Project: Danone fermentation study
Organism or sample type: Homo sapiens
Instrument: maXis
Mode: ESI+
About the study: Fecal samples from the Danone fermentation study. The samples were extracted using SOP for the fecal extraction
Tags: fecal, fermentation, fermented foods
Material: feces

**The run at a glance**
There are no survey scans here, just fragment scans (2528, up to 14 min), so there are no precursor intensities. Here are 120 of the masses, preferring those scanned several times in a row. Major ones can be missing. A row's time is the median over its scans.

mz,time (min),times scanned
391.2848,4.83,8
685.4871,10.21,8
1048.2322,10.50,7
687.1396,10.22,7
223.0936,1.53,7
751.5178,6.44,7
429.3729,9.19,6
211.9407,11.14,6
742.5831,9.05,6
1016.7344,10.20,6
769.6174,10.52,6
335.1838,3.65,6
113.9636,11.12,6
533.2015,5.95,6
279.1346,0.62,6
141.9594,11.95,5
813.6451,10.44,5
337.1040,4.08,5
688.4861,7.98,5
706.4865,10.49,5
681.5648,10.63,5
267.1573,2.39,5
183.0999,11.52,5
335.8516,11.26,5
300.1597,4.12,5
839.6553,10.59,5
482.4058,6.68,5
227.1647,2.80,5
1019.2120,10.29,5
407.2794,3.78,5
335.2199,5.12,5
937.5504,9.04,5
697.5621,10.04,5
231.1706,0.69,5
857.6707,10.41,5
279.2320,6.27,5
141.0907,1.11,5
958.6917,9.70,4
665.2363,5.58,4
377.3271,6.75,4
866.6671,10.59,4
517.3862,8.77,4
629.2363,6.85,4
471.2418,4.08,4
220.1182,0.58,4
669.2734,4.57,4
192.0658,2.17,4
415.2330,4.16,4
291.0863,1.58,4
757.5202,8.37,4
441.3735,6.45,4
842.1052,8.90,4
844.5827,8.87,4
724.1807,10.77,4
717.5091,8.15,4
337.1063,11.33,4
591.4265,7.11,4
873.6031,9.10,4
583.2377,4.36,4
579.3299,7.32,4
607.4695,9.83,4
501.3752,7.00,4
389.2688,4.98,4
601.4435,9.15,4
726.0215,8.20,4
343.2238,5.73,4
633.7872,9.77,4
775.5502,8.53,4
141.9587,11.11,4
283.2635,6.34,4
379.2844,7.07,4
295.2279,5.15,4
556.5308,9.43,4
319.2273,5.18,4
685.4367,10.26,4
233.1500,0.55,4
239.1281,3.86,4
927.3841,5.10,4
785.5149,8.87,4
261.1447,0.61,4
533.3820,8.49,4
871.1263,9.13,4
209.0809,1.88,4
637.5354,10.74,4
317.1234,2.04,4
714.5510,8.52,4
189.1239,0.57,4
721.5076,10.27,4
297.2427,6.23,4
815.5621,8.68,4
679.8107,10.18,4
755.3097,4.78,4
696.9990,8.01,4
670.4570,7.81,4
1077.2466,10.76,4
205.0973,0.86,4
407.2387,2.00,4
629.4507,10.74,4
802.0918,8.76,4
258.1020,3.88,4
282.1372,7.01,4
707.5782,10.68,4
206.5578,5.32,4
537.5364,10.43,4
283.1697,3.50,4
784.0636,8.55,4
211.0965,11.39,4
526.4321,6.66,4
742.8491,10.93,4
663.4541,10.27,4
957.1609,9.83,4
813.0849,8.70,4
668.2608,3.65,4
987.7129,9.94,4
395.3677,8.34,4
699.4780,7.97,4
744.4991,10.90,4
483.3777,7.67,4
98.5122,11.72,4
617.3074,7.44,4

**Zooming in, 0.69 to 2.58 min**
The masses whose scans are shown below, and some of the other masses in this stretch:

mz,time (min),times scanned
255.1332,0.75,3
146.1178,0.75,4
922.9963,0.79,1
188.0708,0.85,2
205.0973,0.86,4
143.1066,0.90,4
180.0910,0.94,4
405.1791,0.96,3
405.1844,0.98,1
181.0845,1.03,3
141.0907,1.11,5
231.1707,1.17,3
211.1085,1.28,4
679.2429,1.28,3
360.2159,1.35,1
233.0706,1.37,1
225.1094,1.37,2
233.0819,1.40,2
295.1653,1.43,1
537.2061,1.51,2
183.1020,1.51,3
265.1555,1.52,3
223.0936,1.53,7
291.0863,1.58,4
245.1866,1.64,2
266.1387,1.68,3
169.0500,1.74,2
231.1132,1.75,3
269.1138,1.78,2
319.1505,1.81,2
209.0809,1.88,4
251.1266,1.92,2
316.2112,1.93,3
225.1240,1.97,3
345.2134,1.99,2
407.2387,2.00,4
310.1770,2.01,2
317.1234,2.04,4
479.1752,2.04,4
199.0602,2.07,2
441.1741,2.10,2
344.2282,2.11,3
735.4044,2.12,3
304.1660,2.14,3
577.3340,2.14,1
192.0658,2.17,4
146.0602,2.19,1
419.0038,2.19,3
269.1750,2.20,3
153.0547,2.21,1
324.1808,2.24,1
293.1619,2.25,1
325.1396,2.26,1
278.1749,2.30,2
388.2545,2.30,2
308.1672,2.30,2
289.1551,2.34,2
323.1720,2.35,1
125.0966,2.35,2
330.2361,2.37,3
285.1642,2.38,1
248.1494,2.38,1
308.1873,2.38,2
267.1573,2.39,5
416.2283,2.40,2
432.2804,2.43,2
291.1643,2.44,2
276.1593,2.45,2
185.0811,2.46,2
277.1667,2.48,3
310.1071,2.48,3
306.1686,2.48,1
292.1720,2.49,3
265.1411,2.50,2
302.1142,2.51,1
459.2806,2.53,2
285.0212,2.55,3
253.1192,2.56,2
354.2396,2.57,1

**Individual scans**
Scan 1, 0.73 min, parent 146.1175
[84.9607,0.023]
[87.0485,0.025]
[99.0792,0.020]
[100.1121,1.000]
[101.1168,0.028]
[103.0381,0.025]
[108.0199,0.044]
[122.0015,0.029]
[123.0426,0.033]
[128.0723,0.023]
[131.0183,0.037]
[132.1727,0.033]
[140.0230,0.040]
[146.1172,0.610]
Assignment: Tentative composition C7H16NO2+. This spectrum alone may not be enough to confirm it. Confidence 0.61.
Peaks:
  m/z 100.1121 C6H14N+ (loss of CH2O2)
  m/z 146.1172 C7H16NO2+ (precursor)

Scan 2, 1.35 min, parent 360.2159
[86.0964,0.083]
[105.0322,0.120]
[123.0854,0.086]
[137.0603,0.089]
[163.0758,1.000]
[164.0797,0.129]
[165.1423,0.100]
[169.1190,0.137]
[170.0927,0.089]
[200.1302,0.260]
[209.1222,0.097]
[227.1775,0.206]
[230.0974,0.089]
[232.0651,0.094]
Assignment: Small ions: 137.0603 C8H9O2+, 86.0964 C5H12N+.

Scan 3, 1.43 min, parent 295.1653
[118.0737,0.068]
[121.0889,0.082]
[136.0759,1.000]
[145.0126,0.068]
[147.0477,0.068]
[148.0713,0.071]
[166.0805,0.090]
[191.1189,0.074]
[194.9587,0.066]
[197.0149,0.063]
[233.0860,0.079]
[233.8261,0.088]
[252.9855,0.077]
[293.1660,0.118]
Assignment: C15H23N2O4+; most likely C15H22N2O4 as [M+H]+. No structure assigned. Confidence 0.84. Class: Carboxylic acids and derivatives.
Peaks:
  m/z 136.0759 C8H10NO+
  m/z 191.1189 C11H15N2O+

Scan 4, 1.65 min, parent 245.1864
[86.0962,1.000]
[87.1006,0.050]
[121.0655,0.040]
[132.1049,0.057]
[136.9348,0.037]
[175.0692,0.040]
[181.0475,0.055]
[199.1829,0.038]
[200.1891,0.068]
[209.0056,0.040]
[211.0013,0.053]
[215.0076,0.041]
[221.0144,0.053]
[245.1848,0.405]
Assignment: C12H25N2O3+; most likely C12H24N2O3 as [M+H]+. No structure assigned. Confidence 0.93. Class: Carboxylic acids and derivatives.
Peaks:
  m/z 86.0962 C5H12N+
  m/z 121.0655 C8H9O+
  m/z 245.1848 C12H25N2O3+ (precursor)
Candidates for C12H24N2O3 [M+H]+, with the chance of each:
  Leucylleucine, CC(C)CC(N)C(=O)NC(CC(C)C)C(=O)O (0.26)
  H-Leu-Ile-OH, CCC(C)C(NC(=O)C(N)CC(C)C)C(=O)O (0.13)
  H-Ile-Leu-OH, CCC(C)C(N)C(=O)NC(CC(C)C)C(=O)O (0.07)
  Isoleucylisoleucine, CCC(C)C(N)C(=O)NC(C(=O)O)C(C)CC (0.05)
  something else (0.49)

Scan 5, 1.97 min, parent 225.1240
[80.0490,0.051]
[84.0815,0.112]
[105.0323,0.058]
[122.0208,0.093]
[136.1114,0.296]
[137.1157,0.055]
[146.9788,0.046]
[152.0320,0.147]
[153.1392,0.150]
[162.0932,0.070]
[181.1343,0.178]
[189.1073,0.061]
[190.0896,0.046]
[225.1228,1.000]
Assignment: Tentative composition C11H17N2O3+.

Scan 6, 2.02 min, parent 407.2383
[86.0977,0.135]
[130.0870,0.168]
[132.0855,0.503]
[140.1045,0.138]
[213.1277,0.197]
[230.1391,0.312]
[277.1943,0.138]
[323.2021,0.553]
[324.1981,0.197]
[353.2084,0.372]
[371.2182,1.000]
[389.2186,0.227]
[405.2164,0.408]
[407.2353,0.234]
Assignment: Tentative composition C18H35N2O8+. This scan alone may not settle the call.

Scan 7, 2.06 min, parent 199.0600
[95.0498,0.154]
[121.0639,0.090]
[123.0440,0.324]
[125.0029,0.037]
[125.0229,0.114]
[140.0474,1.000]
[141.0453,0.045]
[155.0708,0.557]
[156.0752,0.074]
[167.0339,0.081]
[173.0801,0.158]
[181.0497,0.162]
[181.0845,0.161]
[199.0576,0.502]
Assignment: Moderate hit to Syringic acid, COc1cc(C(=O)O)cc(OC)c1O; C9H10O5 as [M+H]+. The formula is firmer than the structure. (Benzene and substituted derivatives).
Peaks:
  m/z 95.0498 C6H7O+
  m/z 121.0639 C8H9O+ (loss of CH2O4)
  m/z 123.0440 C7H7O2+ (loss of C2H4O3)
  m/z 125.0229 C6H5O3+ (loss of C3H6O2)
  m/z 140.0474 C7H8O3+•
  m/z 155.0708 C8H11O3+ (loss of CO2)
  m/z 167.0339 C8H7O4+ (loss of CH4O)
  m/z 181.0497 C9H9O4+ (loss of H2O)

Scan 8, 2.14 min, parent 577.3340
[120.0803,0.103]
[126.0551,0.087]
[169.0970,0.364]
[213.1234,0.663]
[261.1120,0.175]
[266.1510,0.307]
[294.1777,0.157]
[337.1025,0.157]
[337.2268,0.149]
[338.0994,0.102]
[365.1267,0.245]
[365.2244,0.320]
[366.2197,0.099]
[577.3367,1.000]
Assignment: Small ions: 126.0551 C6H8NO2+, 120.0803 C8H10N+. Possible markers: 120.0803 (phenylalanine immonium).

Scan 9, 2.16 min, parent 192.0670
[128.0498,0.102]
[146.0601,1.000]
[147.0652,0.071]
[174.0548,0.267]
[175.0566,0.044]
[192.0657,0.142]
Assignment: Likely (2-oxo-2,3-dihydro-1H-indol-3-yl)acetic acid, O=C(O)CC1C(O)=Nc2ccccc21 (C10H9NO3, [M+H]+). Confidence 0.78. Class: Indoles and derivatives.
Peaks:
  m/z 128.0498 C9H6N+ (loss of CH2O2 + H2O)
  m/z 146.0601 C9H8NO+ (loss of CH2O2)
  m/z 174.0548 C10H8NO2+ (loss of H2O)
  m/z 192.0657 C10H10NO3+ (precursor)
Candidates for C10H9NO3 [M+H]+, with the chance of each:
  (2-oxo-2,3-dihydro-1H-indol-3-yl)acetic acid, O=C(O)CC1C(O)=Nc2ccccc21 (0.78)
  4-hydroxy-1,2-dihydroquinoline-2-carboxylic acid, O=C(O)C1C=C(O)c2ccccc2N1 (0.03)
  something else (0.19)

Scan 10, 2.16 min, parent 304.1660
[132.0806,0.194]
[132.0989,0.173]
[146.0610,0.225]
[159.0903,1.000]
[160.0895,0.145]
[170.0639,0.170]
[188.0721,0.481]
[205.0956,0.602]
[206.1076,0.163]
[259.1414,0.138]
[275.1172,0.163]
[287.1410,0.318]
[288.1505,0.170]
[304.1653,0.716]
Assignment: Composition C16H22N3O3+; not identified further.

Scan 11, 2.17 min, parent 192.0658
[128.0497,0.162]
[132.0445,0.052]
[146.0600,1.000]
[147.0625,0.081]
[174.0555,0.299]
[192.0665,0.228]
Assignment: (2-oxo-2,3-dihydro-1H-indol-3-yl)acetic acid, C10H9NO3, [M+H]+, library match (level 2). SMILES O=C(O)CC1C(=O)Nc2ccccc21 Could also be O=C(O)Cc1c(O)[nH]c2ccccc12. Class: Organoheterocyclic compounds / Indoles and derivatives.
Peaks:
  m/z 128.0497 C9H6N+ (loss of CH2O2 + H2O)
  m/z 132.0445 C8H6NO+ (loss of C2H4O2)
  m/z 146.0600 C9H8NO+ (loss of CH2O2)
  m/z 174.0555 C10H8NO2+ (loss of H2O)
  m/z 192.0665 C10H10NO3+ (precursor)

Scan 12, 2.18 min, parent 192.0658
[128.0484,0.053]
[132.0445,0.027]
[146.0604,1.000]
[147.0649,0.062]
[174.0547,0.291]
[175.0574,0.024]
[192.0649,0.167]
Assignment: Likely (2-oxo-2,3-dihydro-1H-indol-3-yl)acetic acid, O=C(O)CC1C(O)=Nc2ccccc21 (C10H9NO3, [M+H]+). Confidence 0.78. Class: Indoles and derivatives.
Peaks:
  m/z 146.0604 C9H8NO+ (loss of CH2O2)
  m/z 174.0547 C10H8NO2+ (loss of H2O)
  m/z 192.0649 C10H10NO3+ (precursor)
Candidates for C10H9NO3 [M+H]+, with the chance of each:
  (2-oxo-2,3-dihydro-1H-indol-3-yl)acetic acid, O=C(O)CC1C(O)=Nc2ccccc21 (0.78)
  4-hydroxy-1,2-dihydroquinoline-2-carboxylic acid, O=C(O)C1C=C(O)c2ccccc2N1 (0.03)
  something else (0.19)

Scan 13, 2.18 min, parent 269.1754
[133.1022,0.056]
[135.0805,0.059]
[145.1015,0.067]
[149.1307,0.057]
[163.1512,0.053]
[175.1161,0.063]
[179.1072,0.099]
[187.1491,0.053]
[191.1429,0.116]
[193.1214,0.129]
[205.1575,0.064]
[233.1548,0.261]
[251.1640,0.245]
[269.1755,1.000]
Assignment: C15H25O4+; most likely C15H24O4 as [M+H]+. No structure assigned. Confidence 0.86.
Peaks:
  m/z 135.0805 C9H11O+
  m/z 145.1015 C11H13+
  m/z 179.1072 C11H15O2+ (loss of C4H10O2)
  m/z 187.1491 C14H19+
  m/z 191.1429 C13H19O+ (loss of C2H6O3)
  m/z 193.1214 C12H17O2+ (loss of C3H8O2)
  m/z 233.1548 C15H21O2+ (loss of 2 H2O)
  m/z 251.1640 C15H23O3+ (loss of H2O)
  m/z 269.1755 C15H25O4+ (precursor)
Candidates for C15H24O4 [M+H]+, with the chance of each:
  Deoxydihydro-artemisinin, CC1CCC2C(C)C(O)OC3OC4(C)CCC1C32O4 (0.10)
  CC1CCC2C(C)COC3OC4(C)CCC1C32OO4 (0.03)
  something else (0.87)

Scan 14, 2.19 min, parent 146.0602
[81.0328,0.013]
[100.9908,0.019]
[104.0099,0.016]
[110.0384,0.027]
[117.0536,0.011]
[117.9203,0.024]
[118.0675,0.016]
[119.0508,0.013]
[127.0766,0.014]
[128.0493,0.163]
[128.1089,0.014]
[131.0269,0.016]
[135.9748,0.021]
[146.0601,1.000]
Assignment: Composition C9H8NO+; not identified further. May be an in-source fragment. Confidence 0.99.
Peaks:
  m/z 81.0328 C5H5O+ (loss of C4H3N)
  m/z 128.0493 C9H6N+ (loss of H2O)
  m/z 146.0601 C9H8NO+ (precursor)

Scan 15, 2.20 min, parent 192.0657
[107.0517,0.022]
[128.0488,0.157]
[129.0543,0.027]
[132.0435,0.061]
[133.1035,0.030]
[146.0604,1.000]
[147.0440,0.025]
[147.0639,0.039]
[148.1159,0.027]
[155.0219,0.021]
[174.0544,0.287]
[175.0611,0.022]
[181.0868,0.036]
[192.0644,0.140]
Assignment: Likely (2-oxo-2,3-dihydro-1H-indol-3-yl)acetic acid, O=C(O)CC1C(O)=Nc2ccccc21 (C10H9NO3, [M+H]+). Confidence 0.77. Class: Indoles and derivatives.
Peaks:
  m/z 128.0488 C9H6N+ (loss of CH2O2 + H2O)
  m/z 132.0435 C8H6NO+ (*C1C(O)=Nc2ccccc21)
  m/z 146.0604 C9H8NO+ (loss of CH2O2)
  m/z 174.0544 C10H8NO2+ (loss of H2O)
  m/z 192.0644 C10H10NO3+ (precursor)
Candidates for C10H9NO3 [M+H]+, with the chance of each:
  (2-oxo-2,3-dihydro-1H-indol-3-yl)acetic acid, O=C(O)CC1C(O)=Nc2ccccc21 (0.77)
  4-hydroxy-1,2-dihydroquinoline-2-carboxylic acid, O=C(O)C1C=C(O)c2ccccc2N1 (0.03)
  something else (0.20)

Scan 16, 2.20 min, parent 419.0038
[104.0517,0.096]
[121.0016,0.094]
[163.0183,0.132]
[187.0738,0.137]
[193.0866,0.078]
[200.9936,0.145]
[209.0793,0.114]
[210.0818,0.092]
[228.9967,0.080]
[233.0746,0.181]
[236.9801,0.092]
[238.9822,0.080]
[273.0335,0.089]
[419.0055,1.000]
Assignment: Composition C12H19Cl3NaO8+; not identified further. This scan alone may not settle the call.

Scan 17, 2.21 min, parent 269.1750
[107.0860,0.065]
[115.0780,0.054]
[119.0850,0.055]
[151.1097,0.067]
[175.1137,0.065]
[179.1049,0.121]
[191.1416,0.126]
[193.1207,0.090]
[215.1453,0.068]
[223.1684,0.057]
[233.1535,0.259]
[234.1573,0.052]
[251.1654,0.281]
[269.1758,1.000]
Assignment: Composition C15H25O4+; not identified further. This scan alone may not settle the call.

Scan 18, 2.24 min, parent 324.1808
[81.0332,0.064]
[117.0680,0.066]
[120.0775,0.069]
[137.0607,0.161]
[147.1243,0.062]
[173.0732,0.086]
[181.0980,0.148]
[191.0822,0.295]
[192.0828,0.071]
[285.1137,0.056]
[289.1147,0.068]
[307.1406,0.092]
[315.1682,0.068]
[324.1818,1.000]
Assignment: Tentative composition C17H26NO5+. This scan alone may not settle the call.

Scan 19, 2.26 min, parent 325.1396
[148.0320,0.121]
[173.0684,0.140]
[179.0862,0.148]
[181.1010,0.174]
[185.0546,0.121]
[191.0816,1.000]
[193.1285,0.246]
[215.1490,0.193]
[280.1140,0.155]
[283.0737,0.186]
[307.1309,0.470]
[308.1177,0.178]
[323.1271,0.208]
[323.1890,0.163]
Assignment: C15H21N2O6+; most likely C15H20N2O6 as [M+H]+. No structure assigned.

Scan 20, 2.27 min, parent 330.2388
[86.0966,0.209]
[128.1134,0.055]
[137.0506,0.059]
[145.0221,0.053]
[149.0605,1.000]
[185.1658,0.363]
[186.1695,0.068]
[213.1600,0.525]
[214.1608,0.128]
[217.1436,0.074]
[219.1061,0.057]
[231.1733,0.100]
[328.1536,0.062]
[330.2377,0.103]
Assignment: C16H32N3O4+; most likely C16H31N3O4 as [M+H]+. No structure assigned. Confidence 0.75.
Peaks:
  m/z 86.0966 C5H12N+
  m/z 149.0605 C9H9O2+
  m/z 185.1658 C10H21N2O+
  m/z 213.1600 C11H21N2O2+
  m/z 217.1436 C11H21O4+
  m/z 330.2377 C16H32N3O4+ (precursor)
Candidates for C16H31N3O4 [M+H]+, with the chance of each:
  Leu-Val-Val, CC(C)CC(N)C(=O)NC(C(=O)NC(C(=O)O)C(C)C)C(C)C (0.22)
  Ile-Val-Val, CCC(C)C(N)C(=O)NC(C(=O)NC(C(=O)O)C(C)C)C(C)C (0.06)
  Val-Ile-Val, CCC(C)C(NC(=O)C(N)C(C)C)C(=O)NC(C(=O)O)C(C)C (0.05)
  Val-Leu-Val, CC(C)CC(NC(=O)C(N)C(C)C)C(=O)NC(C(=O)O)C(C)C (0.04)
  something else (0.63)

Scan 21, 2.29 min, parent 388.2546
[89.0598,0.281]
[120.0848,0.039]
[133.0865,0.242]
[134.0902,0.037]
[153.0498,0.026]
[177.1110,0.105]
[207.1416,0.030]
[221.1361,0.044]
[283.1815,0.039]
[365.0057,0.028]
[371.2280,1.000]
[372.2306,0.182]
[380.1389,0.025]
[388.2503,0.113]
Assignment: Likely Octaethylene glycol, OCCOCCOCCOCCOCCOCCOCCOCCO (C16H34O9, [M+NH4]+). This scan alone may not settle the call. Confidence 0.78.
Peaks:
  m/z 89.0598 C4H9O2+ (*CCOCCO)
  m/z 133.0865 C6H13O3+ (*CCOCCOCCO)
  m/z 371.2280 C16H35O9+ (loss of NH3)
  m/z 388.2503 C16H38NO9+ (precursor)
Candidates for C16H34O9 [M+NH4]+, with the chance of each:
  Octaethylene glycol, OCCOCCOCCOCCOCCOCCOCCOCCO (0.78)
  something else (0.22)

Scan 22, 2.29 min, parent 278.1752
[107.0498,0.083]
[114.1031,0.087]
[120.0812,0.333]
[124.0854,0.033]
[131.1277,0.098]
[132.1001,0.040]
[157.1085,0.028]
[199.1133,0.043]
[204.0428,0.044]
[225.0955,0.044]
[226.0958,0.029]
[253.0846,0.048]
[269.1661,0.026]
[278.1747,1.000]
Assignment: C16H24NO3+; most likely C16H23NO3 as [M+H]+. No structure assigned. Confidence 0.79.
Peaks:
  m/z 107.0498 C7H7O+
  m/z 120.0812 C8H10N+
  m/z 278.1747 C16H24NO3+ (precursor)

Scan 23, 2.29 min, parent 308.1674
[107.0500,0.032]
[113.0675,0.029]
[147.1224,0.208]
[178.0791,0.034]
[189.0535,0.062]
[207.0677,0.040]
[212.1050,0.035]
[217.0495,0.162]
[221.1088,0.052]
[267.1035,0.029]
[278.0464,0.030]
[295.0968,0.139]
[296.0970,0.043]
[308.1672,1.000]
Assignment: Small ions: 107.0500 C7H7O+.

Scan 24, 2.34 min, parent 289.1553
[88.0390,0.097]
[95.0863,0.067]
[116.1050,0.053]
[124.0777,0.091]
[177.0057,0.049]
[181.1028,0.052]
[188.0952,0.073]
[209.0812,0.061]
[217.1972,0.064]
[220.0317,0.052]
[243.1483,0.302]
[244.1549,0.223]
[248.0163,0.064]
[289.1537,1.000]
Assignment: C16H21N2O3+; most likely C16H20N2O3 as [M+H]+. No structure assigned.

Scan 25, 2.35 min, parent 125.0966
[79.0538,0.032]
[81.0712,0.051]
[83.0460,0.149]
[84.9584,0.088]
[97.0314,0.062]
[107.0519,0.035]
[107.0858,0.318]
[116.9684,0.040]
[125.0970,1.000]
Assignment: Composition C8H13O+; not identified further. This scan alone may not settle the call.

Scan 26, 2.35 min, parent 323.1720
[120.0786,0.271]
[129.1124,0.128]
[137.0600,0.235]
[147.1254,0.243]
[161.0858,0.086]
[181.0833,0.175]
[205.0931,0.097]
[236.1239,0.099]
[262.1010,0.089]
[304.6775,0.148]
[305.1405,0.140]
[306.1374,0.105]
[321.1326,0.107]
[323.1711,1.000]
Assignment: Unknown.

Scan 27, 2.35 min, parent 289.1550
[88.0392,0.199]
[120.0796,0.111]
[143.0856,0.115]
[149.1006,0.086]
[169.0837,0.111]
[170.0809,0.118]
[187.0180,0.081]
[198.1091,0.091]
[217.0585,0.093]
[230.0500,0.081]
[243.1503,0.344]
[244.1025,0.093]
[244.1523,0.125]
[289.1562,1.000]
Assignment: C16H21N2O3+; most likely C16H20N2O3 as [M+H]+. No structure assigned.

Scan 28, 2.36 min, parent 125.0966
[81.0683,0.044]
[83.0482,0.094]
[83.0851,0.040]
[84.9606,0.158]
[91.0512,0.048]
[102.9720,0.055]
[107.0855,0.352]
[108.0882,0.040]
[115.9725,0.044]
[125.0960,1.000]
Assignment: C8H13O+; most likely C8H12O as [M+H]+. No structure assigned. This scan alone may not settle the call. Confidence 0.79.
Peaks:
  m/z 83.0482 C5H7O+ (loss of C3H6)
  m/z 83.0851 C6H11+ (loss of C2H2O)
  m/z 107.0855 C8H11+ (loss of H2O)
  m/z 125.0960 C8H13O+ (precursor)
Candidates for C8H12O [M+H]+, with the chance of each:
  3-propan-2-ylidenecyclopentan-1-one, CC(C)=C1CCC(=O)C1 (0.04)
  3,5-Dimethyl-2-cyclohexen-1-one, CC1=CC(=O)CC(C)C1 (0.04)
  2,4-dimethylcyclohex-2-en-1-one, CC1=CC(C)CCC1=O (0.04)
  1-(5-methylcyclopenten-1-yl)ethanone, CC(=O)C1=CCCC1C (0.03)
  2,3-Dimethyl-2-cyclohexen-1-one, CC1=C(C)C(=O)CCC1 (0.03)
  something else (0.82)

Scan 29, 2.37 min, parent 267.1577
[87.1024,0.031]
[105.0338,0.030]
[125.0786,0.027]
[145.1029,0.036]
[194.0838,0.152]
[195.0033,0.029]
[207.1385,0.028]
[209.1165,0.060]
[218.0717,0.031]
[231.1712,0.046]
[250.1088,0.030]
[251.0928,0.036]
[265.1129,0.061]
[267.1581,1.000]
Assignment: Tentative composition C15H23O4+. This scan alone may not settle the call.

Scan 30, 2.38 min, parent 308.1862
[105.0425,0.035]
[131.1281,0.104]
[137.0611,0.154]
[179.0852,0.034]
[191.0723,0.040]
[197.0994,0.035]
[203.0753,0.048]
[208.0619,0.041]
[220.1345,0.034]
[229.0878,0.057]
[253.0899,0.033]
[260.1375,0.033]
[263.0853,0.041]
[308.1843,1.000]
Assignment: Tentative composition C17H26NO4+. This scan alone may not settle the call.

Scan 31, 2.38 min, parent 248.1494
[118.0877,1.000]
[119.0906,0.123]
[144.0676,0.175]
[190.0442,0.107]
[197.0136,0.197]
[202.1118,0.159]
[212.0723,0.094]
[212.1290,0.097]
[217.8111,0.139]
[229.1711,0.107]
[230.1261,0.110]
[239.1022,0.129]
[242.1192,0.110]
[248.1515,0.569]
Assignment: Not annotated.

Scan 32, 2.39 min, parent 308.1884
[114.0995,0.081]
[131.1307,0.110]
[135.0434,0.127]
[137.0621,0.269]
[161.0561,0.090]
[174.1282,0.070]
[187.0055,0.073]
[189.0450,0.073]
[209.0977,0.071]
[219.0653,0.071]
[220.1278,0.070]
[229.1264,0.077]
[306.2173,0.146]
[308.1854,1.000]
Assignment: Small ions: 174.1282 C12H16N+.

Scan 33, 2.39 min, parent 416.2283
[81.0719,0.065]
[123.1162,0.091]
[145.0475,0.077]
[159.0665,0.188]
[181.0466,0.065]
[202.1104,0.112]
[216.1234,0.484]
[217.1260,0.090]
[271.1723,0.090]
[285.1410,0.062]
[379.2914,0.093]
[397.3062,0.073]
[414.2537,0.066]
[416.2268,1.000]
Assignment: Tentative composition C20H34NO8+. This scan alone may not settle the call.

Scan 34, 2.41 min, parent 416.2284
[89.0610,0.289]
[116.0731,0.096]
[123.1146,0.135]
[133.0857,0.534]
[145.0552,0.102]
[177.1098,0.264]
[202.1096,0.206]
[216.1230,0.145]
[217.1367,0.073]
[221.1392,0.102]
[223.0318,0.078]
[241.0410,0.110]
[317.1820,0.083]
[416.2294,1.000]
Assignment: Composition C20H34NO8+; not identified further. This scan alone may not settle the call.

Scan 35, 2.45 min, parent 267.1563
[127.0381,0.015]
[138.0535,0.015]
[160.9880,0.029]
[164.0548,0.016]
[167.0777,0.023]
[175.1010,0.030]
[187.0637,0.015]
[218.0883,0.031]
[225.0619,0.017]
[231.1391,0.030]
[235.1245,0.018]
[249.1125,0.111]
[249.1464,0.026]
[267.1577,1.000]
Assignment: Tentative composition C13H24NaO4+. This scan alone may not settle the call.

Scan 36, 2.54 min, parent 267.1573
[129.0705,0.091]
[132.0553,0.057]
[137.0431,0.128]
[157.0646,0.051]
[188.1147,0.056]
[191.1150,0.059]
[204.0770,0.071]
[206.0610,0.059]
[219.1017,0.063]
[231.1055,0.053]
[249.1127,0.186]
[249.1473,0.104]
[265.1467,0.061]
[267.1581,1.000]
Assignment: Composition C13H24NaO4+; not identified further. This scan alone may not settle the call.

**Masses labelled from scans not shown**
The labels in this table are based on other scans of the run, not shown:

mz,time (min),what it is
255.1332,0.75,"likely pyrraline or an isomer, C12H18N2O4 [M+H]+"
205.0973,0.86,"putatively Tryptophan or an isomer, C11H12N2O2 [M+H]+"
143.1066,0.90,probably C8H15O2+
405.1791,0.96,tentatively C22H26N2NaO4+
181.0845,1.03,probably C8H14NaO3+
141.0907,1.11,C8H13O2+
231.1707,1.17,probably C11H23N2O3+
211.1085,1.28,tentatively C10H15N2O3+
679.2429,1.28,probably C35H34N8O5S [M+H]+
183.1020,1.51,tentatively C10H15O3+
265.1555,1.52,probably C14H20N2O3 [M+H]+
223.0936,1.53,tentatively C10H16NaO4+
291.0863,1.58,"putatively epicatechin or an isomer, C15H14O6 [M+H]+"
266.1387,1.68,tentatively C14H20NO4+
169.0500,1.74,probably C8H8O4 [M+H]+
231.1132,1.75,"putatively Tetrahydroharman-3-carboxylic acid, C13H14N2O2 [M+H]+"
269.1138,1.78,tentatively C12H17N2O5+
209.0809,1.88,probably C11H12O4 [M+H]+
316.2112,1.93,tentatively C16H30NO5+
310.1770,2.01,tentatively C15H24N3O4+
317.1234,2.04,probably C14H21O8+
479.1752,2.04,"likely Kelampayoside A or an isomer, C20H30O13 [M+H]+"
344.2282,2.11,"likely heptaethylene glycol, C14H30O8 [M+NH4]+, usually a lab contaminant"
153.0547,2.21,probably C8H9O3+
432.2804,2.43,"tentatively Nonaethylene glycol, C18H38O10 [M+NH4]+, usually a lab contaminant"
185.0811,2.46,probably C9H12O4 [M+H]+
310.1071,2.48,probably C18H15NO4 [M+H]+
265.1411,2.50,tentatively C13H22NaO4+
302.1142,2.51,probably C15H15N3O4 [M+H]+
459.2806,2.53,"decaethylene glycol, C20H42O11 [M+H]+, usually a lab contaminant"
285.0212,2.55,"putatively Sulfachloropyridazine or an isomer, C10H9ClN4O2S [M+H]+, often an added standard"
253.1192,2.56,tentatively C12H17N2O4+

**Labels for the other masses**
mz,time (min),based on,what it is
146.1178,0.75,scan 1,tentatively C7H16NO2+
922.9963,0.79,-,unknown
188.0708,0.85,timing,probably [M+H-NH3]+ of the molecule that gives 205.0973 (putatively Tryptophan or an isomer)
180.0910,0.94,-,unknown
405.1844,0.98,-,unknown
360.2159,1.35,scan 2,unknown
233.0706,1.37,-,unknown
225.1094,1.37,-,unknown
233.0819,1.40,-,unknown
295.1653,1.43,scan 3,probably C15H22N2O4 [M+H]+
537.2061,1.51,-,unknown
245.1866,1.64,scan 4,probably C12H24N2O3 [M+H]+
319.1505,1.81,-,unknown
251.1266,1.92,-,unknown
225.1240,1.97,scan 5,tentatively C11H17N2O3+
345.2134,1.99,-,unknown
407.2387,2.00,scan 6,tentatively C18H35N2O8+
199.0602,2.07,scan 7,"tentatively Syringic acid or an isomer, C9H10O5 [M+H]+"
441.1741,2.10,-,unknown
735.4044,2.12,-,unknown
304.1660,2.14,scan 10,probably C16H22N3O3+
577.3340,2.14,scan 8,unknown
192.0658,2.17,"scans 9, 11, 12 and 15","likely (2-oxo-2,3-dihydro-1H-indol-3-yl)acetic acid, C10H9NO3 [M+H]+"
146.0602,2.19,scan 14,C9H8NO+
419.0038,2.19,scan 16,probably C12H19Cl3NaO8+
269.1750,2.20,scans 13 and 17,probably C15H24O4 [M+H]+
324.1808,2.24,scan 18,tentatively C17H26NO5+
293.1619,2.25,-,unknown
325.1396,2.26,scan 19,probably C15H20N2O6 [M+H]+
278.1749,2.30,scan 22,probably C16H23NO3 [M+H]+
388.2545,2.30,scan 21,"likely Octaethylene glycol, C16H34O9 [M+NH4]+, usually a lab contaminant"
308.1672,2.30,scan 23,unknown
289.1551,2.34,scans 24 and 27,probably C16H20N2O3 [M+H]+
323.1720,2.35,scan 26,unknown
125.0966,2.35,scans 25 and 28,probably C8H12O [M+H]+
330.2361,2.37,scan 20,probably C16H31N3O4 [M+H]+
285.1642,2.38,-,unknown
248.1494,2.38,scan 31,unknown
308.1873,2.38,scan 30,tentatively C17H26NO4+
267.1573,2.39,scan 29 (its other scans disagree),tentatively C15H23O4+
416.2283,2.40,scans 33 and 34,tentatively C20H34NO8+
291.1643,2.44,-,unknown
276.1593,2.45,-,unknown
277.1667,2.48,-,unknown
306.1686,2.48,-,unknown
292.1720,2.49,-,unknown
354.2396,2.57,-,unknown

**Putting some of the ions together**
- At 0.86 min, 2 masses probably come from one molecule, putatively Tryptophan or an isomer (C11H12N2O2): 205.0973 [M+H]+ and 188.0708 [M+H-NH3]+.